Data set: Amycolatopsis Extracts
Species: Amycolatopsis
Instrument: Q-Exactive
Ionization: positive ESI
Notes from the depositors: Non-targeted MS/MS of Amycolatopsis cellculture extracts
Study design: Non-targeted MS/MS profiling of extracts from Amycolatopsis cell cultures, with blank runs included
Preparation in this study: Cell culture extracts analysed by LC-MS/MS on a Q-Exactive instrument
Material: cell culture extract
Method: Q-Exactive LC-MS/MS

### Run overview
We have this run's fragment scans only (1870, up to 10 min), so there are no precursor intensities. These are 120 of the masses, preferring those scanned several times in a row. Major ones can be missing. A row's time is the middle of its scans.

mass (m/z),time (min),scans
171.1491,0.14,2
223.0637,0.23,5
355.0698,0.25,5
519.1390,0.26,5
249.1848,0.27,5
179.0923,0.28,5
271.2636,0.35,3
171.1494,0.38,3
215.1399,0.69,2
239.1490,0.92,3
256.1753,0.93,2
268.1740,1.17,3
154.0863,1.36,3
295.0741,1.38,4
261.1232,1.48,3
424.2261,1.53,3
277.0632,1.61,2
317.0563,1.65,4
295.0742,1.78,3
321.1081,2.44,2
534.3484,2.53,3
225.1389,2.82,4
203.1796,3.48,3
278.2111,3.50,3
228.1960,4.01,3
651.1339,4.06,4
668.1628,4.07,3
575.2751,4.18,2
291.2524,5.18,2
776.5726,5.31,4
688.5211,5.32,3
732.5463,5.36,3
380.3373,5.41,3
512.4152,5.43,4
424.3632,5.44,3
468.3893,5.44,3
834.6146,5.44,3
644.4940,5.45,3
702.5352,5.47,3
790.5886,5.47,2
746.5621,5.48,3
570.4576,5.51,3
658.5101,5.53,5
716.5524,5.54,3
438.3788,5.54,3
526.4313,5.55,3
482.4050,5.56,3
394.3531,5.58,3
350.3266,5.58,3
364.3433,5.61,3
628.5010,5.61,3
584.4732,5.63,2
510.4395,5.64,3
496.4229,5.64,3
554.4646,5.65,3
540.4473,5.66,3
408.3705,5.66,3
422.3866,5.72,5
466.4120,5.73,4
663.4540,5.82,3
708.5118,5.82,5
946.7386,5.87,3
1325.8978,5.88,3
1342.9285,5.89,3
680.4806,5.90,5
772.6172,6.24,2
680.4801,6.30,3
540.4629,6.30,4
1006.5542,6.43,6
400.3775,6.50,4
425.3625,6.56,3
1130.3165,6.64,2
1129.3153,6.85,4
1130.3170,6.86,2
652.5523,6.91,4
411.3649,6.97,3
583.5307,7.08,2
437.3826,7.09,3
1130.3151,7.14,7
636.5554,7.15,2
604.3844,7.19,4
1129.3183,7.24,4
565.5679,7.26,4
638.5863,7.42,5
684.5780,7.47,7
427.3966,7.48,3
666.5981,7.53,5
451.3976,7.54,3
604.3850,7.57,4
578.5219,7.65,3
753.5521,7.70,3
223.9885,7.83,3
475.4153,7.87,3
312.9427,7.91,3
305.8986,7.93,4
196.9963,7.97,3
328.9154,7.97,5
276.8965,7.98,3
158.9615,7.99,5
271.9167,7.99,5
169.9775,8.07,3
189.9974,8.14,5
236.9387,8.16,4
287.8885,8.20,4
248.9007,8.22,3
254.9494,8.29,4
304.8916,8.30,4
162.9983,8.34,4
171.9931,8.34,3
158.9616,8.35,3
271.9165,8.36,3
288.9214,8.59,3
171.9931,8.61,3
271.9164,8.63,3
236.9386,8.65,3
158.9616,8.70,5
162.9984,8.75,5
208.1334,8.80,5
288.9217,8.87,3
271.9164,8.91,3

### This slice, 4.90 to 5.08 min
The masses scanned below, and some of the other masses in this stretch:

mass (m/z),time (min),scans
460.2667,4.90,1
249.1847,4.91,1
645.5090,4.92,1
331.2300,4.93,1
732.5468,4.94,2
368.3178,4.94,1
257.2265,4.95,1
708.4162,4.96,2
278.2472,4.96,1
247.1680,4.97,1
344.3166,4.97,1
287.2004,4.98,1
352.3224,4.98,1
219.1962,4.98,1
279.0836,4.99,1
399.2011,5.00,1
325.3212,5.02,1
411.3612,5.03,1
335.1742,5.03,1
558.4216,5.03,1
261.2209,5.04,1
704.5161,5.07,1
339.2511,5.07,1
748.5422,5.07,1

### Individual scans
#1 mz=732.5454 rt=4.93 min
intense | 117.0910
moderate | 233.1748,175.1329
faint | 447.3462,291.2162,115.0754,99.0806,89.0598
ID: Likely PPG (12), CC(O)COC(C)COC(C)COC(C)COC(C)COC(C)COC(C)COC(C)COC(C)COC(C)COC(C)COC(C)CO (C36H74O13, [M+NH4]+). Likely class: Organooxygen compounds.
Annotated peaks:
291.2162 = C15H31O5+
233.1748 = C12H25O4+
175.1329 = C9H19O3+
117.0910 = C6H13O2+
115.0754 = C6H11O2+
99.0806 = C6H11O+
89.0598 = C4H9O2+
Structure candidates for C36H74O13 [M+NH4]+, most likely first:
PPG (12), CC(O)COC(C)COC(C)COC(C)COC(C)COC(C)COC(C)COC(C)COC(C)COC(C)COC(C)COC(C)CO, p=89%
other, p=11%

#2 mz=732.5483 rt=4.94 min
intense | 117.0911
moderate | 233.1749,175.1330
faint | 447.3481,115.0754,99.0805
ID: Likely PPG (12), CC(O)COC(C)COC(C)COC(C)COC(C)COC(C)COC(C)COC(C)COC(C)COC(C)COC(C)COC(C)CO (C36H74O13, [M+NH4]+). Likely class: Organooxygen compounds.
Annotated peaks:
233.1749 = C12H25O4+
175.1330 = C9H19O3+
117.0911 = C6H13O2+
115.0754 = C6H11O2+
99.0805 = C6H11O+
Structure candidates for C36H74O13 [M+NH4]+, most likely first:
PPG (12), CC(O)COC(C)COC(C)COC(C)COC(C)COC(C)COC(C)COC(C)COC(C)COC(C)COC(C)COC(C)CO, p=89%
other, p=11%

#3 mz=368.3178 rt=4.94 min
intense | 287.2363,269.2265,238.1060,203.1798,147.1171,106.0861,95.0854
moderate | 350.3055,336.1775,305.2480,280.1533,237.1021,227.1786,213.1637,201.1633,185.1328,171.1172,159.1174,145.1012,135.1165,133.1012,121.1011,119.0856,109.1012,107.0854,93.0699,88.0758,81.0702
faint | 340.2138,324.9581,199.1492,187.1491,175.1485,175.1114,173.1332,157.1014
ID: Tentative composition C22H42NO3+. This scan alone may not settle the call.
Annotated peaks:
350.3055 = C22H40NO2+ (loss of H2O)
305.2480 = C20H33O2+
287.2363 = C20H31O+
269.2265 = C20H29+
201.1633 = C15H21+
199.1492 = C15H19+
187.1491 = C14H19+
185.1328 = C14H17+
175.1485 = C13H19+
175.1114 = C12H15O+
173.1332 = C13H17+
171.1172 = C13H15+
159.1174 = C12H15+
157.1014 = C12H13+
147.1171 = C11H15+
145.1012 = C11H13+
135.1165 = C10H15+
133.1012 = C10H13+
121.1011 = C9H13+
119.0856 = C9H11+
109.1012 = C8H13+
107.0854 = C8H11+
106.0861 = C4H12NO2+
95.0854 = C7H11+
93.0699 = C7H9+
88.0758 = C4H10NO+
81.0702 = C6H9+

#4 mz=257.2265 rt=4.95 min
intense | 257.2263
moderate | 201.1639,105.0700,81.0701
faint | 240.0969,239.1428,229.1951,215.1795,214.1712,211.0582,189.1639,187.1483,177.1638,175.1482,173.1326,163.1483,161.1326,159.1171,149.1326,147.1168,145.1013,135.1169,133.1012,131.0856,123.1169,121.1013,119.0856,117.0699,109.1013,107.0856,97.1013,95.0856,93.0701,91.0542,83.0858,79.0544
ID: Ion formula C19H29+; adduct and structure open.
Annotated peaks:
257.2263 = precursor
229.1951 = C17H25+ (loss of C2H4)
215.1795 = C16H23+ (loss of C3H6)
201.1639 = C15H21+ (loss of C4H8)
189.1639 = C14H21+ (loss of C5H8)
187.1483 = C14H19+ (loss of C5H10)
177.1638 = C13H21+ (loss of C6H8)
175.1482 = C13H19+ (loss of C6H10)
173.1326 = C13H17+ (loss of C6H12)
163.1483 = C12H19+ (loss of C7H10)
161.1326 = C12H17+ (loss of C7H12)
159.1171 = C12H15+ (loss of C7H14)
149.1326 = C11H17+
147.1168 = C11H15+
145.1013 = C11H13+
135.1169 = C10H15+
133.1012 = C10H13+
131.0856 = C10H11+
123.1169 = C9H15+
121.1013 = C9H13+
119.0856 = C9H11+
117.0699 = C9H9+
109.1013 = C8H13+
107.0856 = C8H11+
105.0700 = C8H9+
97.1013 = C7H13+
95.0856 = C7H11+
93.0701 = C7H9+
91.0542 = C7H7+
83.0858 = C6H11+
81.0701 = C6H9+
79.0544 = C6H7+

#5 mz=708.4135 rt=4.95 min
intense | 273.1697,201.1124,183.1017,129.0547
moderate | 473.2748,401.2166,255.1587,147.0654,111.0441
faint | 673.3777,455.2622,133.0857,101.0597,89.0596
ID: C34H62NO14+; most likely C34H58O14 as [M+NH4]+. No structure assigned.
Annotated peaks:
673.3777 = C34H57O13+ (loss of H2O + NH3)
473.2748 = C24H41O9+
455.2622 = C24H39O8+
401.2166 = C20H33O8+
273.1697 = C14H25O5+
255.1587 = C14H23O4+
201.1124 = C10H17O4+
183.1017 = C10H15O3+
147.0654 = C6H11O4+
133.0857 = C6H13O3+
129.0547 = C6H9O3+
111.0441 = C6H7O2+
101.0597 = C5H9O2+
89.0596 = C4H9O2+

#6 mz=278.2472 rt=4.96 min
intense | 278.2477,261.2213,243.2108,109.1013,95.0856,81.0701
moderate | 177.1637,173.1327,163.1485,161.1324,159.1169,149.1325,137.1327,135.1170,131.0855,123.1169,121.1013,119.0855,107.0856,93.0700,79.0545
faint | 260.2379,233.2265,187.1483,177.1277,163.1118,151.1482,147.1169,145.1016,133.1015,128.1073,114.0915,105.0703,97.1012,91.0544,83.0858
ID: Ion formula C18H32NO+; adduct and structure open.
Annotated peaks:
278.2477 = precursor
261.2213 = C18H29O+ (loss of NH3)
260.2379 = C18H30N+ (loss of H2O)
243.2108 = C18H27+ (loss of H2O + NH3)
233.2265 = C17H29+ (loss of CH3NO)
177.1637 = C13H21+
177.1277 = C12H17O+
163.1485 = C12H19+
163.1118 = C11H15O+
161.1324 = C12H17+
151.1482 = C11H19+
149.1325 = C11H17+
147.1169 = C11H15+
145.1016 = C11H13+
137.1327 = C10H17+
135.1170 = C10H15+
133.1015 = C10H13+
131.0855 = C10H11+
128.1073 = C7H14NO+
123.1169 = C9H15+
121.1013 = C9H13+
119.0855 = C9H11+
114.0915 = C6H12NO+
109.1013 = C8H13+
107.0856 = C8H11+
105.0703 = C8H9+
97.1012 = C7H13+
95.0856 = C7H11+
93.0700 = C7H9+
91.0544 = C7H7+
83.0858 = C6H11+
81.0701 = C6H9+
79.0545 = C6H7+

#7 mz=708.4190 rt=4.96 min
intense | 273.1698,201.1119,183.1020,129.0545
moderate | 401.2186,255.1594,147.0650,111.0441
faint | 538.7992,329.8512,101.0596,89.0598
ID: C34H62NO14+; most likely C34H58O14 as [M+NH4]+. No structure assigned.
Annotated peaks:
401.2186 = C20H33O8+
273.1698 = C14H25O5+
255.1594 = C14H23O4+
201.1119 = C10H17O4+
183.1020 = C10H15O3+
147.0650 = C6H11O4+
129.0545 = C6H9O3+
111.0441 = C6H7O2+
101.0596 = C5H9O2+
89.0598 = C4H9O2+

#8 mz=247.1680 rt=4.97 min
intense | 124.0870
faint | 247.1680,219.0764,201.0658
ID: Tentative composition C12H19N6+.
Annotated peaks:
247.1680 = precursor
124.0870 = C6H10N3+

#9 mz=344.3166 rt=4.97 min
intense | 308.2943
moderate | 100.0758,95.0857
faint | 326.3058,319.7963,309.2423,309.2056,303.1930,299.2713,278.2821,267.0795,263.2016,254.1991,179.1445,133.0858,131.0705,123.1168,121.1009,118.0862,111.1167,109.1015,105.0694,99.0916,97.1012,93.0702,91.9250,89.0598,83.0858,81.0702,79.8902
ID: C20H42NO3+; most likely C20H41NO3 as [M+H]+. No structure assigned.
Annotated peaks:
326.3058 = C20H40NO2+ (loss of H2O)
308.2943 = C20H38NO+ (loss of 2 H2O)
131.0705 = C6H11O3+
123.1168 = C9H15+
121.1009 = C9H13+
118.0862 = C5H12NO2+
111.1167 = C8H15+
109.1015 = C8H13+
105.0694 = C8H9+
100.0758 = C5H10NO+
97.1012 = C7H13+
95.0857 = C7H11+
93.0702 = C7H9+
83.0858 = C6H11+
81.0702 = C6H9+

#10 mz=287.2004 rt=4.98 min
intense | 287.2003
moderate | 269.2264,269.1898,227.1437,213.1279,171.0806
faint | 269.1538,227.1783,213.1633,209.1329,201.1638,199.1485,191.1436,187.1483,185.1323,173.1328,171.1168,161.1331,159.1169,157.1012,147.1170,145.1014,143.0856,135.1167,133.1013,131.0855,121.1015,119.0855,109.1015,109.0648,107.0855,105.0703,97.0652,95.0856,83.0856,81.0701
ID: C19H27O2+; most likely C19H26O2 as [M+H]+. No structure assigned.
Annotated peaks:
287.2003 = precursor
269.1898 = C19H25O+ (loss of H2O)
227.1783 = C17H23+ (loss of C2H4O2)
227.1437 = C16H19O+ (loss of C3H8O)
213.1633 = C16H21+ (loss of C3H6O2)
213.1279 = C15H17O+ (loss of C4H10O)
209.1329 = C16H17+
201.1638 = C15H21+ (loss of C4H6O2)
199.1485 = C15H19+ (loss of C4H8O2)
191.1436 = C13H19O+ (loss of C6H8O)
187.1483 = C14H19+
185.1323 = C14H17+
173.1328 = C13H17+
171.1168 = C13H15+
171.0806 = C12H11O+
161.1331 = C12H17+
159.1169 = C12H15+
157.1012 = C12H13+
147.1170 = C11H15+
145.1014 = C11H13+
143.0856 = C11H11+
135.1167 = C10H15+
133.1013 = C10H13+
131.0855 = C10H11+
121.1015 = C9H13+
119.0855 = C9H11+
109.1015 = C8H13+
109.0648 = C7H9O+
107.0855 = C8H11+
105.0703 = C8H9+
97.0652 = C6H9O+
95.0856 = C7H11+
83.0856 = C6H11+
81.0701 = C6H9+
Structure candidates for C19H26O2 [M+H]+, most likely first:
19-Nor-4-hydroxyabieta-8,11,13-trien-7-one, CC(C)c1ccc2c(c1)C(=O)CC1C(C)(O)CCCC21C, p=15%
other, p=85%

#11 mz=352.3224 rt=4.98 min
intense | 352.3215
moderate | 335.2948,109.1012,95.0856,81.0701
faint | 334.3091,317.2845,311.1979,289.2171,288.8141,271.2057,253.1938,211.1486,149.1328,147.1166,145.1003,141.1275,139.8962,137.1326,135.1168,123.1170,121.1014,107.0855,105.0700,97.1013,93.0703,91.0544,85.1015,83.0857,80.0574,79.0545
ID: C22H42NO2+; most likely C22H38O2 as [M+NH4]+. No structure assigned.
Annotated peaks:
352.3215 = precursor
335.2948 = C22H39O2+ (loss of NH3)
334.3091 = C22H40NO+ (loss of H2O)
317.2845 = C22H37O+ (loss of H2O + NH3)
149.1328 = C11H17+
147.1166 = C11H15+
145.1003 = C11H13+
141.1275 = C9H17O+
137.1326 = C10H17+
135.1168 = C10H15+
123.1170 = C9H15+
121.1014 = C9H13+
109.1012 = C8H13+
107.0855 = C8H11+
105.0700 = C8H9+
97.1013 = C7H13+
95.0856 = C7H11+
93.0703 = C7H9+
91.0544 = C7H7+
85.1015 = C6H13+
83.0857 = C6H11+
81.0701 = C6H9+
79.0545 = C6H7+

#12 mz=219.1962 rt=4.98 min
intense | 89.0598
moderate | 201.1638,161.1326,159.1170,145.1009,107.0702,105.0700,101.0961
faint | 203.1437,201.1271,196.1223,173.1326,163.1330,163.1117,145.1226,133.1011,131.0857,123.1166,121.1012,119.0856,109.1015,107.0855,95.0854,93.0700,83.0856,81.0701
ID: [M+H]+ of C12H26O3; a weak lead is 1-[2-(2-butoxyethoxy)ethoxy]butane, CCCCOCCOCCOCCCC or something close to it.
Annotated peaks:
163.1330 = C8H19O3+ (loss of C4H8)
145.1226 = C8H17O2+ (loss of C4H10O)
123.1166 = C9H15+
121.1012 = C9H13+
109.1015 = C8H13+
107.0855 = C8H11+
107.0702 = C4H11O3+
101.0961 = C6H13O+
95.0854 = C7H11+
93.0700 = C7H9+
83.0856 = C6H11+
81.0701 = C6H9+

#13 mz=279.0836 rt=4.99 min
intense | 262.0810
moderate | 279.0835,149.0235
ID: C12H16NaO6+; most likely C12H16O6 as [M+Na]+. No structure assigned.
Annotated peaks:
279.0835 = precursor
262.0810 = C12H15NaO5+•
149.0235 = C8H5O3+

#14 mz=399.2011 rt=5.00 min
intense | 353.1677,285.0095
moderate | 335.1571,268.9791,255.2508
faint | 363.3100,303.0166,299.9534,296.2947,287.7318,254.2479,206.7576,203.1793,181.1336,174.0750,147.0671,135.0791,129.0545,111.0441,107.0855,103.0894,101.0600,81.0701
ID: Small ions: 107.0855 C8H11+, 101.0600 C5H9O2+, 81.0701 C6H9+. No confident formula. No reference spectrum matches.

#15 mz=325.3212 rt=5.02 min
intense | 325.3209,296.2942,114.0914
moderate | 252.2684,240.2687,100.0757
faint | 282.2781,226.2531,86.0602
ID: Ion formula C20H41N2O+; adduct and structure open.
Annotated peaks:
325.3209 = precursor
296.2942 = C19H38NO+ (loss of CH3N)
282.2781 = C18H36NO+ (loss of C2H5N)
252.2684 = C17H34N+ (loss of C3H7NO)
240.2687 = C16H34N+ (loss of C4H7NO)
226.2531 = C15H32N+ (loss of C5H9NO)
114.0914 = C6H12NO+
100.0757 = C5H10NO+
86.0602 = C4H8NO+

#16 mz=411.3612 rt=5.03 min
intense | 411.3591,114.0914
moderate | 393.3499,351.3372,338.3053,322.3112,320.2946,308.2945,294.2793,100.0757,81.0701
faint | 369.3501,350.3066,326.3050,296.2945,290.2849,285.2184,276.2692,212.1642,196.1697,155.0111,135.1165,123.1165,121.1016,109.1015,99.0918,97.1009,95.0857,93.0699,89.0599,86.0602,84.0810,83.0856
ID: C24H47N2O3+; most likely C24H46N2O3 as [M+H]+. No structure assigned.
Annotated peaks:
411.3591 = precursor
393.3499 = C24H45N2O2+ (loss of H2O)
351.3372 = C22H43N2O+ (loss of C2H4O2)
350.3066 = C22H40NO2+ (loss of C2H7NO)
338.3053 = C21H40NO2+ (loss of C3H7NO)
326.3050 = C20H40NO2+ (loss of C4H7NO)
322.3112 = C21H40NO+ (loss of C3H7NO2)
320.2946 = C21H38NO+ (loss of C3H9NO2)
308.2945 = C20H38NO+
296.2945 = C19H38NO+
294.2793 = C19H36NO+
290.2849 = C20H36N+
285.2184 = C15H29N2O3+
276.2692 = C19H34N+
212.1642 = C12H22NO2+
196.1697 = C12H22NO+
135.1165 = C10H15+
123.1165 = C9H15+
121.1016 = C9H13+
114.0914 = C6H12NO+
109.1015 = C8H13+
100.0757 = C5H10NO+
99.0918 = C5H11N2+
97.1009 = C7H13+
95.0857 = C7H11+
93.0699 = C7H9+
86.0602 = C4H8NO+
84.0810 = C5H10N+
83.0856 = C6H11+
81.0701 = C6H9+

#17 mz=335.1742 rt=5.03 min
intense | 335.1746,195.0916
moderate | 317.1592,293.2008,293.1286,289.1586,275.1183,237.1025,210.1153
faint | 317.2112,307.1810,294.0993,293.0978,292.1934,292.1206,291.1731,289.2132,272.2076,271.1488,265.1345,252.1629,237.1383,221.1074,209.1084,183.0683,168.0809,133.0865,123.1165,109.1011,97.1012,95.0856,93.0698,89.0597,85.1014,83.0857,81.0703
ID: Precursor loses C3H6 to 293.1286. Small ions: 133.0865 C6H13O3+, 123.1165 C9H15+, 109.1011 C8H13+, 97.1012 C7H13+, 95.0856 C7H11+, 93.0698 C7H9+, 89.0597 C4H9O2+, 85.1014 C6H13+, 83.0857 C6H11+, 81.0703 C6H9+. Commonly read as 89.0597 (polyethylene glycol unit), though other structures fit. No confident formula. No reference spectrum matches.

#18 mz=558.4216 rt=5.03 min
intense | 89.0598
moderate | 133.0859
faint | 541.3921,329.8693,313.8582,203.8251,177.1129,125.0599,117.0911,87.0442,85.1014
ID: Tentatively CCCCCCCCCOCCOCCOCCOCCOCCOCCOCCOCCOCCO (C27H56O10, [M+NH4]+).
Annotated peaks:
541.3921 = C27H57O10+ (loss of NH3)
177.1129 = C8H17O4+
133.0859 = C6H13O3+
125.0599 = C7H9O2+
117.0911 = C6H13O2+
89.0598 = C4H9O2+
87.0442 = C4H7O2+
85.1014 = C6H13+
Structure candidates for C27H56O10 [M+NH4]+, most likely first:
CCCCCCCCCOCCOCCOCCOCCOCCOCCOCCOCCOCCO, p=68%
other, p=32%

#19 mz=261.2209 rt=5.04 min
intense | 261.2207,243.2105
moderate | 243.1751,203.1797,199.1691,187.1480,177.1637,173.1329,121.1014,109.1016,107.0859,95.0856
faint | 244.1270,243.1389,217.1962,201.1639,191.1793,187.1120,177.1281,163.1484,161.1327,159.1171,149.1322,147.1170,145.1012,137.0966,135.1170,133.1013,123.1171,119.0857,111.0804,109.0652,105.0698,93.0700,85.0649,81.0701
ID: Ion formula C18H29O+; adduct and structure open.
Annotated peaks:
261.2207 = precursor
243.2105 = C18H27+ (loss of H2O)
217.1962 = C16H25+ (loss of C2H4O)
203.1797 = C15H23+ (loss of C3H6O)
201.1639 = C15H21+ (loss of C3H8O)
191.1793 = C14H23+ (loss of C4H6O)
187.1480 = C14H19+ (loss of C4H10O)
177.1637 = C13H21+ (loss of C5H8O)
177.1281 = C12H17O+ (loss of C6H12)
173.1329 = C13H17+ (loss of C5H12O)
163.1484 = C12H19+ (loss of C6H10O)
161.1327 = C12H17+
159.1171 = C12H15+
149.1322 = C11H17+
147.1170 = C11H15+
145.1012 = C11H13+
137.0966 = C9H13O+
135.1170 = C10H15+
133.1013 = C10H13+
123.1171 = C9H15+
121.1014 = C9H13+
119.0857 = C9H11+
111.0804 = C7H11O+
109.1016 = C8H13+
109.0652 = C7H9O+
107.0859 = C8H11+
105.0698 = C8H9+
95.0856 = C7H11+
93.0700 = C7H9+
85.0649 = C5H9O+
81.0701 = C6H9+

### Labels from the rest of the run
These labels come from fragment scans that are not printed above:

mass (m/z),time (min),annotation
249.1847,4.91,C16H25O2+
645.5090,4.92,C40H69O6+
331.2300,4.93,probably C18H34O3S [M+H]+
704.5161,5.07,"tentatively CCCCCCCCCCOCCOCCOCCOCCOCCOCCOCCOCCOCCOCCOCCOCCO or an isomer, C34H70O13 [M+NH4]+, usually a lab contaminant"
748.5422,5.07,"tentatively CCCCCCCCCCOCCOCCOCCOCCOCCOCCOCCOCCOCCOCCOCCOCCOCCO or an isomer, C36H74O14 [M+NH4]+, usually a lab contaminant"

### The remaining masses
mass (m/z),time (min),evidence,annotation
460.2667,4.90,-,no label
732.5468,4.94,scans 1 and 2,"likely PPG (12), C36H74O13 [M+NH4]+, usually a lab contaminant"
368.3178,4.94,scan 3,tentatively C22H42NO3+
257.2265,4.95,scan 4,C19H29+
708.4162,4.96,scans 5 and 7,probably C34H58O14 [M+NH4]+
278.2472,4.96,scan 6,C18H32NO+
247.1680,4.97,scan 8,tentatively C12H19N6+
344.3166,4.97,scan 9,probably C20H41NO3 [M+H]+
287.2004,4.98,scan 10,probably C19H26O2 [M+H]+
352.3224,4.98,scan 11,probably C22H38O2 [M+NH4]+
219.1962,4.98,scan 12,"tentatively 1-[2-(2-butoxyethoxy)ethoxy]butane or an isomer, C12H26O3 [M+H]+, usually a lab contaminant"
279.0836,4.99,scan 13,probably C12H16O6 [M+Na]+
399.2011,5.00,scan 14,no label
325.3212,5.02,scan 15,C20H41N2O+
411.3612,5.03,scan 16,probably C24H46N2O3 [M+H]+
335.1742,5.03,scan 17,no label
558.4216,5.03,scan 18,"tentatively CCCCCCCCCOCCOCCOCCOCCOCCOCCOCCOCCOCCO, C27H56O10 [M+NH4]+, usually a lab contaminant"
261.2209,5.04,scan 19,C18H29O+
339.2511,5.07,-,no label